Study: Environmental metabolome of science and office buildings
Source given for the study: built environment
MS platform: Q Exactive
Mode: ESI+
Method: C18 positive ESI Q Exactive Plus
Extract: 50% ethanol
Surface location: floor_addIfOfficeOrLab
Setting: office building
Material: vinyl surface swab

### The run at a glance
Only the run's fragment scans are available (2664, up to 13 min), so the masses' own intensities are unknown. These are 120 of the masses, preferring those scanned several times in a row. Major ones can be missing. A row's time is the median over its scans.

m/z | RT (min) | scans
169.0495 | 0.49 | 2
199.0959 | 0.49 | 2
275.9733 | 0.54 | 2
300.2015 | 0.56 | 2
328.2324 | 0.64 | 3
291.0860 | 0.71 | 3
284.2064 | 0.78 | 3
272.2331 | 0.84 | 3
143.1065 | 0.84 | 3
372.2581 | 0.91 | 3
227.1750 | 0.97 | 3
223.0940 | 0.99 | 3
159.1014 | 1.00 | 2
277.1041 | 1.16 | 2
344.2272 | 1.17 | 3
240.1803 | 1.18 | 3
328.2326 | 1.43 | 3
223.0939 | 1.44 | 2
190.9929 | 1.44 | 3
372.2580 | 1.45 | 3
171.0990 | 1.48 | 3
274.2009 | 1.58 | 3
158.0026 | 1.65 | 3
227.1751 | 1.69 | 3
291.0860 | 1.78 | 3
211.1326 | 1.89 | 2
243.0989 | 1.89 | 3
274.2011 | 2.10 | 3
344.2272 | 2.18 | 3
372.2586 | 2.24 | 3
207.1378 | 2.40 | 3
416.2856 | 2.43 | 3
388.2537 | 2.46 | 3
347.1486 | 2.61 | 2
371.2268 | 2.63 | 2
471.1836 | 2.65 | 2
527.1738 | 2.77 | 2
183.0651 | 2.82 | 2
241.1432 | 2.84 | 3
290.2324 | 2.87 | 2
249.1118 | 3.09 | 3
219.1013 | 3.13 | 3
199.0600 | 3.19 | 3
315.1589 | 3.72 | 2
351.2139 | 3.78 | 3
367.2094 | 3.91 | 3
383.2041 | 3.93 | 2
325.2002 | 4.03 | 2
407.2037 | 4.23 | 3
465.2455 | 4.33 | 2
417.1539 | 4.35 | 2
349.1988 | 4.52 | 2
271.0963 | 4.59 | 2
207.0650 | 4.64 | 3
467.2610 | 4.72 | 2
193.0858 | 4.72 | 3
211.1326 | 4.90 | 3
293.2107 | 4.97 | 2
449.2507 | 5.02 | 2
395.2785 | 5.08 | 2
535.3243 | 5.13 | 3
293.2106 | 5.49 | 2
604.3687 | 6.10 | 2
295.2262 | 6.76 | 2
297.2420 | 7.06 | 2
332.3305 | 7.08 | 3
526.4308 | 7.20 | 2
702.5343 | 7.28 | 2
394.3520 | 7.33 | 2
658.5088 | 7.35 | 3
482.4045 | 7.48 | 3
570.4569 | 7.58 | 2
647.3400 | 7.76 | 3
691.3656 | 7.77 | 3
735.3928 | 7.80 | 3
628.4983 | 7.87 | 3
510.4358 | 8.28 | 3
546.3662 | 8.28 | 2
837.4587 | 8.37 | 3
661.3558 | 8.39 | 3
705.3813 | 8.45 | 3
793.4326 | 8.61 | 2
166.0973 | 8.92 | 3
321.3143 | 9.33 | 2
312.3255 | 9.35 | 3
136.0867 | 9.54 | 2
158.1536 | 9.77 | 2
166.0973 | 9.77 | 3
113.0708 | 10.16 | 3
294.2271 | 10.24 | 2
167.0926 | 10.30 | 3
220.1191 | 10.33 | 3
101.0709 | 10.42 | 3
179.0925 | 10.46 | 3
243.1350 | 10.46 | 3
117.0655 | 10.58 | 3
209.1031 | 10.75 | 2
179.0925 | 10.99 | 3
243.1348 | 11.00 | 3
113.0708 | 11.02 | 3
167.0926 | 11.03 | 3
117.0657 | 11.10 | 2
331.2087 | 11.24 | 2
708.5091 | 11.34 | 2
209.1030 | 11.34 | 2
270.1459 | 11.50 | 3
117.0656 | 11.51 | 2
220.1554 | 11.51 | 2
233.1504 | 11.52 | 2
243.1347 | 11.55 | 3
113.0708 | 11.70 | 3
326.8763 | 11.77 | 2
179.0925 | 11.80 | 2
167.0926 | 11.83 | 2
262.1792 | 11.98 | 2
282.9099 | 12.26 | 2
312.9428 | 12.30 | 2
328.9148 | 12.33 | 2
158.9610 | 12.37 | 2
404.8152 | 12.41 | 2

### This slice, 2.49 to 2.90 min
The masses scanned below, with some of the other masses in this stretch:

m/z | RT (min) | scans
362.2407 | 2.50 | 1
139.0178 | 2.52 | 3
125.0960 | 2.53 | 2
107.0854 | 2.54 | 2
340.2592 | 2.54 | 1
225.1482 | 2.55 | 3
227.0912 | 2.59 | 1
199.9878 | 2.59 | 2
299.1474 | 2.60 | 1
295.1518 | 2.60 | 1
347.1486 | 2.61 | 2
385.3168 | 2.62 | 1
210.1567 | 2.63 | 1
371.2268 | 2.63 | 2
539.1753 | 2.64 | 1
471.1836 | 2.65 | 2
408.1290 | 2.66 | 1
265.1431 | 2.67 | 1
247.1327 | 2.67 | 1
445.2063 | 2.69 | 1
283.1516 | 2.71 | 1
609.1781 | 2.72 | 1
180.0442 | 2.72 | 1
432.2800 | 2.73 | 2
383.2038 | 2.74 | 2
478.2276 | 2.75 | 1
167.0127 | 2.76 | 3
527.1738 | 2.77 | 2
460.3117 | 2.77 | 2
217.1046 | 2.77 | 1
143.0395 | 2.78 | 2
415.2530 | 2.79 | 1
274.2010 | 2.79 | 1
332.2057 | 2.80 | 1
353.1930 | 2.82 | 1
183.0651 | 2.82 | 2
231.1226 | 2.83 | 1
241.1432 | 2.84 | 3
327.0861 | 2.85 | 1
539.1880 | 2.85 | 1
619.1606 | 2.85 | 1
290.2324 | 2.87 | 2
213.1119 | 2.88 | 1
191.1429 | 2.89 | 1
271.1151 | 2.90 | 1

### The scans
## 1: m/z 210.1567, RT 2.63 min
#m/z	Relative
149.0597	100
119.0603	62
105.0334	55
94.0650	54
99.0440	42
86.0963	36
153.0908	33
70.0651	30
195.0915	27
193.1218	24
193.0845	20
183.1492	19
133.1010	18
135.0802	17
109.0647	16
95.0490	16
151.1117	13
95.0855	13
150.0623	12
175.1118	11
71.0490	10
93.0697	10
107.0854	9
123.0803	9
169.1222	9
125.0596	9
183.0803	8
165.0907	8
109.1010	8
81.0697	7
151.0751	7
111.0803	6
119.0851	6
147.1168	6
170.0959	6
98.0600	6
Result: Small ions: 86.0963 C5H12N+, 71.0490 C4H7O+, 70.0651 C4H8N+. Possible markers: 86.0963 (leucine or isoleucine immonium), 70.0651 (proline immonium). No formula scored well. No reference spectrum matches.

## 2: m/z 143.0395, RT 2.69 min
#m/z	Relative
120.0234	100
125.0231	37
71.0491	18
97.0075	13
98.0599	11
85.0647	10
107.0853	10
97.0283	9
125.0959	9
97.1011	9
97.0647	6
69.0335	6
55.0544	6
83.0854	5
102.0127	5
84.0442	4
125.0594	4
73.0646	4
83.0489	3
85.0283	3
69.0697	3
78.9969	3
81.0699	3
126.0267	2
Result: Small ions: 98.0599 C5H8NO+, 97.0647 C6H9O+, 71.0491 C4H7O+, 69.0335 C4H5O+. No formula scored well. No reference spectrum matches.

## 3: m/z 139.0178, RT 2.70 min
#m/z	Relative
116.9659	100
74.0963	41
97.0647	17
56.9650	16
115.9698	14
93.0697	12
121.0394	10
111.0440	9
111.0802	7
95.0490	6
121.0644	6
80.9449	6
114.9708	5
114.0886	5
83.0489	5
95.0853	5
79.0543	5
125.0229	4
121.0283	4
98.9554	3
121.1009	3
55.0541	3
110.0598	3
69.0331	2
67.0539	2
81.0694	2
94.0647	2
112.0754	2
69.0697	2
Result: No formula scored well. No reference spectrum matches.

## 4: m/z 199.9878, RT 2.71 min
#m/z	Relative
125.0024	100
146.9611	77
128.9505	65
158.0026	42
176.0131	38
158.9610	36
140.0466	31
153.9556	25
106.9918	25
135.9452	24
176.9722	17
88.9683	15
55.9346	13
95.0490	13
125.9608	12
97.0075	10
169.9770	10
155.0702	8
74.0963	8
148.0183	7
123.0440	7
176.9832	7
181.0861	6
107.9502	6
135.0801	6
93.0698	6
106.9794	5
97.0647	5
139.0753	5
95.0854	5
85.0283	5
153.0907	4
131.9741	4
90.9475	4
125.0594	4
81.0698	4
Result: Probably not a sample metabolite as such: iron adduct ion, FeC5H8N2O3+. Confidence 0.95.

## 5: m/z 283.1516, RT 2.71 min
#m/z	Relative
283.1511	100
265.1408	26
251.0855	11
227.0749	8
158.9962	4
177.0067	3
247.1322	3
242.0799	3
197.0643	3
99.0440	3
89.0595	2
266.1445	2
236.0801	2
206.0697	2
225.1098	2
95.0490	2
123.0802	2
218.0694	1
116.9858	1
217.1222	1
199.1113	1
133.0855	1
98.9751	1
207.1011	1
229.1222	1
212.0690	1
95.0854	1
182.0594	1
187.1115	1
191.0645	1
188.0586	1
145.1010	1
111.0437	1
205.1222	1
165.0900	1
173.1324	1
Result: Tentative composition C13H24NaO5+. This scan alone may not settle the call.

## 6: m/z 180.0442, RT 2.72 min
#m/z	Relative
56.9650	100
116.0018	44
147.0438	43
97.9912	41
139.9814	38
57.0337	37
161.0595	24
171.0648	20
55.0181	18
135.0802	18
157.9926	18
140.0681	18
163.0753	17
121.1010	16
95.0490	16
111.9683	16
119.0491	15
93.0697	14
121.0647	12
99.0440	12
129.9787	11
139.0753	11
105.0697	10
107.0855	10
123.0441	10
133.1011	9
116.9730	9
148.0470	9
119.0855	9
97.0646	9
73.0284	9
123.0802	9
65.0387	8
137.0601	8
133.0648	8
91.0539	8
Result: Small ions: 105.0697 C8H9+, 73.0284 C3H5O2+, 57.0337 C3H5O+, 55.0181 C3H3O+. No formula scored well. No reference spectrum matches.

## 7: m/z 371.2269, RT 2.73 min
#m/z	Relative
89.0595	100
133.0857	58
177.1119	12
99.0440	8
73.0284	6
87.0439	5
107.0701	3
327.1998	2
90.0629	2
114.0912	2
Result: Best structure, with high confidence: Octaethylene glycol, OCCOCCOCCOCCOCCOCCOCCOCCO (C16H34O9, [M+H]+). Confidence 0.91. Likely class: Organooxygen compounds.
Chance of each structure for C16H34O9 [M+H]+: Octaethylene glycol, OCCOCCOCCOCCOCCOCCOCCOCCO, p=91%; not listed, p=9%
Peak assignments: 73.0284 C3H5O2+; 87.0439 C4H7O2+; 89.0595 C4H9O2+; 99.0440 C5H7O2+; 133.0857 C6H13O3+; 177.1119 C8H17O4+ loss of C8H18O5

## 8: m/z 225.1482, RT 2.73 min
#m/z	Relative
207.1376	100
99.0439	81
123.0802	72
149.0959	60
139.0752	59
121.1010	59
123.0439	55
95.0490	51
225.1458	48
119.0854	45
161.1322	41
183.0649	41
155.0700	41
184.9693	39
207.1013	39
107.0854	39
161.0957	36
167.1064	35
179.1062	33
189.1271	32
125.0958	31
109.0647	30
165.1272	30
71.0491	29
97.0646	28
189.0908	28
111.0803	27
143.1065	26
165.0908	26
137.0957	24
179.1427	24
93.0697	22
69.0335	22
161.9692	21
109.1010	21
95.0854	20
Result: Composition C13H21O3+; not identified further. Confidence 1.00.
Peak assignments: 69.0335 C4H5O+ loss of C9H16O2; 71.0491 C4H7O+ loss of C9H14O2; 93.0697 C7H9+ loss of C6H12O3; 95.0490 C6H7O+ loss of C7H14O2; 95.0854 C7H11+ loss of C6H10O3; 97.0646 C6H9O+ loss of C7H12O2; 99.0439 C5H7O2+ loss of C8H14O; 107.0854 C8H11+ loss of C5H10O3; 109.0647 C7H9O+ loss of C6H12O2; 109.1010 C8H13+ loss of C5H8O3; 111.0803 C7H11O+ loss of C6H10O2; 119.0854 C9H11+ loss of C4H10O3; 121.1010 C9H13+ loss of C4H8O3; 123.0439 C7H7O2+ loss of C6H14O; 123.0802 C8H11O+ loss of C5H10O2; 125.0958 C8H13O+ loss of C5H8O2; 137.0957 C9H13O+ loss of C4H8O2; 139.0752 C8H11O2+ loss of C5H10O; 143.1065 C8H15O2+ loss of C5H6O; 149.0959 C10H13O+ loss of C3H8O2; 155.0700 C8H11O3+ loss of C5H10; 161.0957 C11H13O+; 161.1322 C12H17+ loss of CH2O2 + H2O; 165.0908 C10H13O2+ loss of C3H8O; 165.1272 C11H17O+ loss of C2H4O2; 167.1064 C10H15O2+ loss of C3H6O; 179.1062 C11H15O2+ loss of C2H6O; 179.1427 C12H19O+ loss of CH2O2; 189.1271 C13H17O+ loss of 2 H2O; 207.1376 C13H19O2+ loss of H2O; 225.1458 C13H21O3+ (precursor)

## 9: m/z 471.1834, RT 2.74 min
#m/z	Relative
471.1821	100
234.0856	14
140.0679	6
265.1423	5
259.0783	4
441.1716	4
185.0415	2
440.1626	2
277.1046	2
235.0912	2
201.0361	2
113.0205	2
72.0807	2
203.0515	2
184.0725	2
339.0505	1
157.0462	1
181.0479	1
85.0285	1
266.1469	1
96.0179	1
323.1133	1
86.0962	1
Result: Likely formula C20H32O11 ([M+Na]+, ion C20H32NaO11+). Confidence 0.98.
Chance of each structure for C20H32O11 [M+Na]+: COc1cc(OC(CO)COC2OC(CO)C(O)C(O)C2O)c(OC)cc1CCCO, p=16%; COc1cc(CCCO)cc(OC)c1OC(CO)COC1OC(CO)C(O)C(O)C1O (in silico), p=11%; not listed, p=73%
Peak assignments: 85.0285 C4H5O2+; 113.0205 C3H6NaO3+; 157.0462 C5H10NaO4+; 185.0415 C6H10NaO5+; 201.0361 C6H10NaO6+; 203.0515 C6H12NaO6+; 234.0856 C11H15NaO4+•; 259.0783 C9H16NaO7+; 265.1423 C15H21O4+; 277.1046 C13H18NaO5+ loss of C7H14O6; 441.1716 C19H30NaO10+ loss of CH2O; 471.1821 C20H32NaO11+ (precursor)

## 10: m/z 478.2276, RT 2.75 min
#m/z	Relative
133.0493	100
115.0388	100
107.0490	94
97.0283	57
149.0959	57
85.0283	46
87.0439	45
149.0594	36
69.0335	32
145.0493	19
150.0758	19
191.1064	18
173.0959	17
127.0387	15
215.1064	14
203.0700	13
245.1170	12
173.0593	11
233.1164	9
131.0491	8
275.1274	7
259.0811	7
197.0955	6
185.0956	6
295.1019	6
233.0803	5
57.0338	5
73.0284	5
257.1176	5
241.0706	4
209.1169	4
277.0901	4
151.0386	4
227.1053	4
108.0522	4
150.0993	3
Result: Level 2: C21H32O11 | [M+NH4]+ | CC(CCc1ccc(O)cc1)OC1OC(COC2OCC(O)(CO)C2O)C(O)C(O)C1O No standard was run, so an isomer is possible. Class: Lipids and lipid-like molecules > Fatty Acyls.
Peak assignments: 57.0338 C3H5O+; 69.0335 C4H5O+; 73.0284 C3H5O2+; 85.0283 C4H5O2+; 87.0439 C4H7O2+; 97.0283 C5H5O2+; 107.0490 C7H7O+; 115.0388 C5H7O3+; 127.0387 C6H7O3+; 131.0491 C9H7O+; 133.0493 C5H9O4+; 145.0493 C6H9O4+; 149.0594 C9H9O2+; 149.0959 C10H13O+; 150.0758 C5H12NO4+; 173.0593 C11H9O2+; 173.0959 C12H13O+; 185.0956 C13H13O+; 191.1064 C12H15O2+; 197.0955 C14H13O+; 203.0700 C12H11O3+; 215.1064 C14H15O2+; 233.0803 C13H13O4+; 233.1164 C14H17O3+; 245.1170 C15H17O3+

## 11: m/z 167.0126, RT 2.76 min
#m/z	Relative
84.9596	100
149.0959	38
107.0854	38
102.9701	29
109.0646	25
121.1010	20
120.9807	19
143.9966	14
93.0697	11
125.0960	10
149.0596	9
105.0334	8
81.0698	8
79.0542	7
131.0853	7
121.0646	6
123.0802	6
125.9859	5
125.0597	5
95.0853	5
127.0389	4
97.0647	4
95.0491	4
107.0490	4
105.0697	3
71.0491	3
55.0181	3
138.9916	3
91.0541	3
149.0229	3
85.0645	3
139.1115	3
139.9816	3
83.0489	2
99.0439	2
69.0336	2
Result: Likely inorganic or metal-containing ion. This scan alone may not settle the call. Confidence 0.78.

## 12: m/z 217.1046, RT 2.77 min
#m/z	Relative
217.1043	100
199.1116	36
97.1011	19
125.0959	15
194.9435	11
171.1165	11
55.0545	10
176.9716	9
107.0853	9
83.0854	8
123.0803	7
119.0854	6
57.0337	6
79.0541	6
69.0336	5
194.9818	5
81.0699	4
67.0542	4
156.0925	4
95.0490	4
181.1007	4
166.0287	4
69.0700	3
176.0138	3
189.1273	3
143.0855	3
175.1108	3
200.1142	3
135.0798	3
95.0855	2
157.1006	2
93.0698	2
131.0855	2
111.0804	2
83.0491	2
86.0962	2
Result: Tentative composition C8H18NaO5+. Confidence 0.78.
Peak assignments: 55.0545 C4H7+; 57.0337 C3H5O+; 67.0542 C5H7+; 69.0336 C4H5O+; 69.0700 C5H9+; 79.0541 C6H7+; 81.0699 C6H9+; 83.0491 C5H7O+; 83.0854 C6H11+; 93.0698 C7H9+; 95.0490 C6H7O+; 95.0855 C7H11+; 97.1011 C7H13+; 107.0853 C8H11+; 111.0804 C7H11O+; 123.0803 C8H11O+; 125.0959 C8H13O+; 217.1043 C8H18NaO5+ (precursor)

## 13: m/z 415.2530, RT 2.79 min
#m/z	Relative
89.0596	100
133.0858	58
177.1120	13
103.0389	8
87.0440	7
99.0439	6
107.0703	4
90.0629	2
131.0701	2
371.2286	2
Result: Level 3: C18H38O10 | [M+H]+ | Nonaethylene glycol or isomer | OCCOCCOCCOCCOCCOCCOCCOCCOCCO. Belongs to Organic oxygen compounds > Organooxygen compounds.
Peak assignments: 87.0440 C4H7O2+; 89.0596 C4H9O2+; 107.0703 C4H11O3+; 131.0701 C6H11O3+; 133.0858 C6H13O3+; 177.1120 C8H17O4+

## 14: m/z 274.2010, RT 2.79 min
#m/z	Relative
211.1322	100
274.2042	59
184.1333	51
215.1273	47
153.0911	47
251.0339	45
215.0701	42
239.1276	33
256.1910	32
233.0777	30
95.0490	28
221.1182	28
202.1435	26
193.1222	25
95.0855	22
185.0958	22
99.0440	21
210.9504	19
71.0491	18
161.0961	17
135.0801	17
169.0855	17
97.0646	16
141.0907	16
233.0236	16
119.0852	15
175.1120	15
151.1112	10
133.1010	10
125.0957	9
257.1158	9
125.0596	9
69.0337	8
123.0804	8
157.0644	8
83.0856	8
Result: Mass differences fit H2O to 256.1910, C3H9N to 215.1273. Candidate ion formulas, none certain: C14H28NO4+, score 0.75. If right, neutral C14H27NO4, [M+H]+. Under C14H28NO4+: assigned ions: 256.1910 C14H26NO3+, 215.1273 C11H19O4+, 211.1322 C12H19O3+, 202.1435 C10H20NO3+, 193.1222 C12H17O2+, 184.1333 C10H18NO2+, 175.1120 C12H15O+, 161.0961 C11H13O+, 141.0907 C8H13O2+, 135.0801 C9H11O+, 133.1010 C10H13+, 125.0957 C8H13O+, 125.0596 C7H9O2+, 123.0804 C8H11O+, 119.0852 C9H11+, 99.0440 C5H7O2+, 97.0646 C6H9O+, 95.0855 C7H11+, 95.0490 C6H7O+, 83.0856 C6H11+, 71.0491 C4H7O+, 69.0337 C4H5O+. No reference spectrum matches.

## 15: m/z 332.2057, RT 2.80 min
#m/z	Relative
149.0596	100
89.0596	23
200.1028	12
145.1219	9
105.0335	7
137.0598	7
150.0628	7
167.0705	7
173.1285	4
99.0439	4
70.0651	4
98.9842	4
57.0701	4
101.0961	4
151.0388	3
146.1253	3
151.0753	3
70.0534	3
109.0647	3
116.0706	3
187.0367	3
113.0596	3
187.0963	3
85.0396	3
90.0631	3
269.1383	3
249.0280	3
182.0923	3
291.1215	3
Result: Tentative composition C16H30NO6+. This scan alone may not settle the call. Confidence 0.77.
Peak assignments: 57.0701 C4H9+; 89.0596 C4H9O2+; 99.0439 C5H7O2+; 105.0335 C7H5O+; 137.0598 C8H9O2+; 145.1219 C8H17O2+ loss of C8H13NO4; 149.0596 C9H9O2+; 167.0705 C9H11O3+

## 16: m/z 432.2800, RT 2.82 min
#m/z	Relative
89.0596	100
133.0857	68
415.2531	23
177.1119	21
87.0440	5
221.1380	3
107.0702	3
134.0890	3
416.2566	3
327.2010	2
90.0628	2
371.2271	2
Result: Elutes with scan 13, and together they fit one molecule, C18H38O10, as [M+H]+ there and [M+NH4]+ here. [M+NH4]+ of C18H38O10, probably Nonaethylene glycol, OCCOCCOCCOCCOCCOCCOCCOCCOCCO. Confidence 0.88. Likely class: Organooxygen compounds.
Chance of each structure for C18H38O10 [M+NH4]+: Nonaethylene glycol, OCCOCCOCCOCCOCCOCCOCCOCCOCCO, p=88%; not listed, p=12%
Peak assignments: 87.0440 C4H7O2+; 89.0596 C4H9O2+; 133.0857 C6H13O3+; 177.1119 C8H17O4+; 415.2531 C18H39O10+ loss of NH3

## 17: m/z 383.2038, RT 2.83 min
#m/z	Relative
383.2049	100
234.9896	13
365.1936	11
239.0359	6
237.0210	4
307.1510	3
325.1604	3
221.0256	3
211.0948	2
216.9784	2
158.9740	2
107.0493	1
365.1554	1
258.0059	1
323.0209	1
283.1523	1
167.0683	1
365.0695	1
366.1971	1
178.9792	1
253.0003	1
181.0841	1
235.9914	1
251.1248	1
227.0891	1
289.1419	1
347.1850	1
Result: Likely formula C18H32O7 ([M+Na]+, ion C18H32NaO7+).

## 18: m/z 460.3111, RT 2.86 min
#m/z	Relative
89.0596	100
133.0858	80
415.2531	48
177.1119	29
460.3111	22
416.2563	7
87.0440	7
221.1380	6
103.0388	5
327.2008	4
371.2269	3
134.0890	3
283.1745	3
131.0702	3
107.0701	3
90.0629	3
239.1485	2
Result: Tentatively PEG-10EO, CCOCCOCCOCCOCCOCCOCCOCCOCCOCCO (C20H42O10, [M+NH4]+). Confidence 0.55. Likely class: Organooxygen compounds.
Chance of each structure for C20H42O10 [M+NH4]+: PEG-10EO, CCOCCOCCOCCOCCOCCOCCOCCOCCOCCO, p=55%; not listed, p=45%
Peak assignments: 87.0440 C4H7O2+; 89.0596 C4H9O2+; 103.0388 C4H7O3+; 133.0858 C6H13O3+; 177.1119 C8H17O4+; 221.1380 C10H21O5+; 327.2008 C14H31O8+ loss of C6H15NO2; 415.2531 C18H39O10+ loss of C2H7N; 460.3111 C20H46NO10+ (precursor)

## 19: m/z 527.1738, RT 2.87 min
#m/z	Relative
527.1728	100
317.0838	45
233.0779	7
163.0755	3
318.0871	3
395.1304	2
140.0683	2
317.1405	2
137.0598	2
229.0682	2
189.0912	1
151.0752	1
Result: Likely formula C22H32O13 ([M+Na]+, ion C22H32NaO13+). Confidence 0.99.
Chance of each structure for C22H32O13 [M+Na]+: COc1cc(C=CCO)cc(OC)c1OC1OC(COC2OCC(O)(CO)C2O)C(O)C(O)C1O, p=18%; not listed, p=82%
Peak assignments: 137.0598 C8H9O2+; 163.0755 C10H11O2+; 229.0682 C8H14NaO6+; 233.0779 C11H14NaO4+; 317.0838 C11H18NaO9+; 395.1304 C17H24NaO9+ loss of C5H8O4; 527.1728 C22H32NaO13+ (precursor)

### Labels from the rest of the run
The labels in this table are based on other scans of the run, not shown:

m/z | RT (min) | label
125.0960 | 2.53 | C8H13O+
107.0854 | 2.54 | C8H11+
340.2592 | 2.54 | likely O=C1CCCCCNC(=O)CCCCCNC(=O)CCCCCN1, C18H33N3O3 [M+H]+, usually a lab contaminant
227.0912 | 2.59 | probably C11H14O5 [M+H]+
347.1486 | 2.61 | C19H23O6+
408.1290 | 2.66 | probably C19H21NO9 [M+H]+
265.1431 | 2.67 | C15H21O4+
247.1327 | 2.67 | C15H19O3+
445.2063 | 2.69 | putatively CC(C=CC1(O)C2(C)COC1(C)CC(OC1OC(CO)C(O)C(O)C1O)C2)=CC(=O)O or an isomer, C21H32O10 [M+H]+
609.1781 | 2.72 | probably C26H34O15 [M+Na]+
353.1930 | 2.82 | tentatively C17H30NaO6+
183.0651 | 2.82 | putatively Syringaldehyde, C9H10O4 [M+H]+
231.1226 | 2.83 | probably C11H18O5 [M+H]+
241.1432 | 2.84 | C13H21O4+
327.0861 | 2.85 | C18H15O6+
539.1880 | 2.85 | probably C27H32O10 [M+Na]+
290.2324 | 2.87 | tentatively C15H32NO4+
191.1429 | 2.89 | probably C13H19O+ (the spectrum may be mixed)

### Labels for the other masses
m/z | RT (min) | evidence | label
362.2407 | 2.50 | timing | probably [M+Na]+ of the molecule that gives 340.2592 (likely O=C1CCCCCNC(=O)CCCCCNC(=O)CCCCCN1), usually a lab contaminant
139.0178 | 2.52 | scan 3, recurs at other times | not assigned (perhaps background, or a peak's tail)
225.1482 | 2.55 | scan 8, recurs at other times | C13H21O3+ (perhaps background, or a peak's tail)
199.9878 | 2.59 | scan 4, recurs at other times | probably an iron adduct ion (perhaps background, or a peak's tail)
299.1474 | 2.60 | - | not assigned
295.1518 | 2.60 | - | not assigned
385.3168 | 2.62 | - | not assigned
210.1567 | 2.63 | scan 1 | not assigned
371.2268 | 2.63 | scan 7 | Octaethylene glycol, C16H34O9 [M+H]+, usually a lab contaminant
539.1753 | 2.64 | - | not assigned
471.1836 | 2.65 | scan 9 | probably C20H32O11 [M+Na]+
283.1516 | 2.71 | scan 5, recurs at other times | tentatively C13H24NaO5+ (perhaps background, or a peak's tail)
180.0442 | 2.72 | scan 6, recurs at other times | not assigned (perhaps background, or a peak's tail)
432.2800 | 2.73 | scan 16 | likely Nonaethylene glycol, C18H38O10 [M+NH4]+, usually a lab contaminant
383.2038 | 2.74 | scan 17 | probably C18H32O7 [M+Na]+
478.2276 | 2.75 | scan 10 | putatively CC(CCc1ccc(O)cc1)OC1OC(COC2OCC(O)(CO)C2O)C(O)C(O)C1O or an isomer, C21H32O11 [M+NH4]+
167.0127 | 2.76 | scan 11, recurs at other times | probably an inorganic or metal-containing ion (perhaps background, or a peak's tail)
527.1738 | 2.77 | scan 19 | probably C22H32O13 [M+Na]+
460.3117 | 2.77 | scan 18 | tentatively PEG-10EO, C20H42O10 [M+NH4]+, usually a lab contaminant
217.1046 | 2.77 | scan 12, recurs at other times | tentatively C8H18NaO5+ (perhaps background, or a peak's tail)
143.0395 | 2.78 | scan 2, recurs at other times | not assigned (perhaps background, or a peak's tail)
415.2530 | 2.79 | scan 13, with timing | probably [M+H]+ of the molecule that gives 432.2800 (likely Nonaethylene glycol), usually a lab contaminant
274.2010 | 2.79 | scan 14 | not assigned
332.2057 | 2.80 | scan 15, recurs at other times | tentatively C16H30NO6+ (perhaps background, or a peak's tail)
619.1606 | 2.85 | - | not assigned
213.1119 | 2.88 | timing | probably [M+H-H2O]+ of the molecule that gives 231.1226 (C11H18O5)
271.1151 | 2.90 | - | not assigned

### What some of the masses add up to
- At 2.54 min, 2 masses probably come from one molecule, likely O=C1CCCCCNC(=O)CCCCCNC(=O)CCCCCN1 (C18H33N3O3), usually a lab contaminant: 340.2592 [M+H]+ and 362.2407 [M+Na]+.
- At 2.73 min, 2 masses probably come from one molecule, likely Nonaethylene glycol (C18H38O10), usually a lab contaminant: 432.2800 [M+NH4]+ and 415.2530 [M+H]+.
- At 2.83 min, 2 masses probably come from one molecule, C11H18O5: 231.1226 [M+H]+ and 213.1119 [M+H-H2O]+.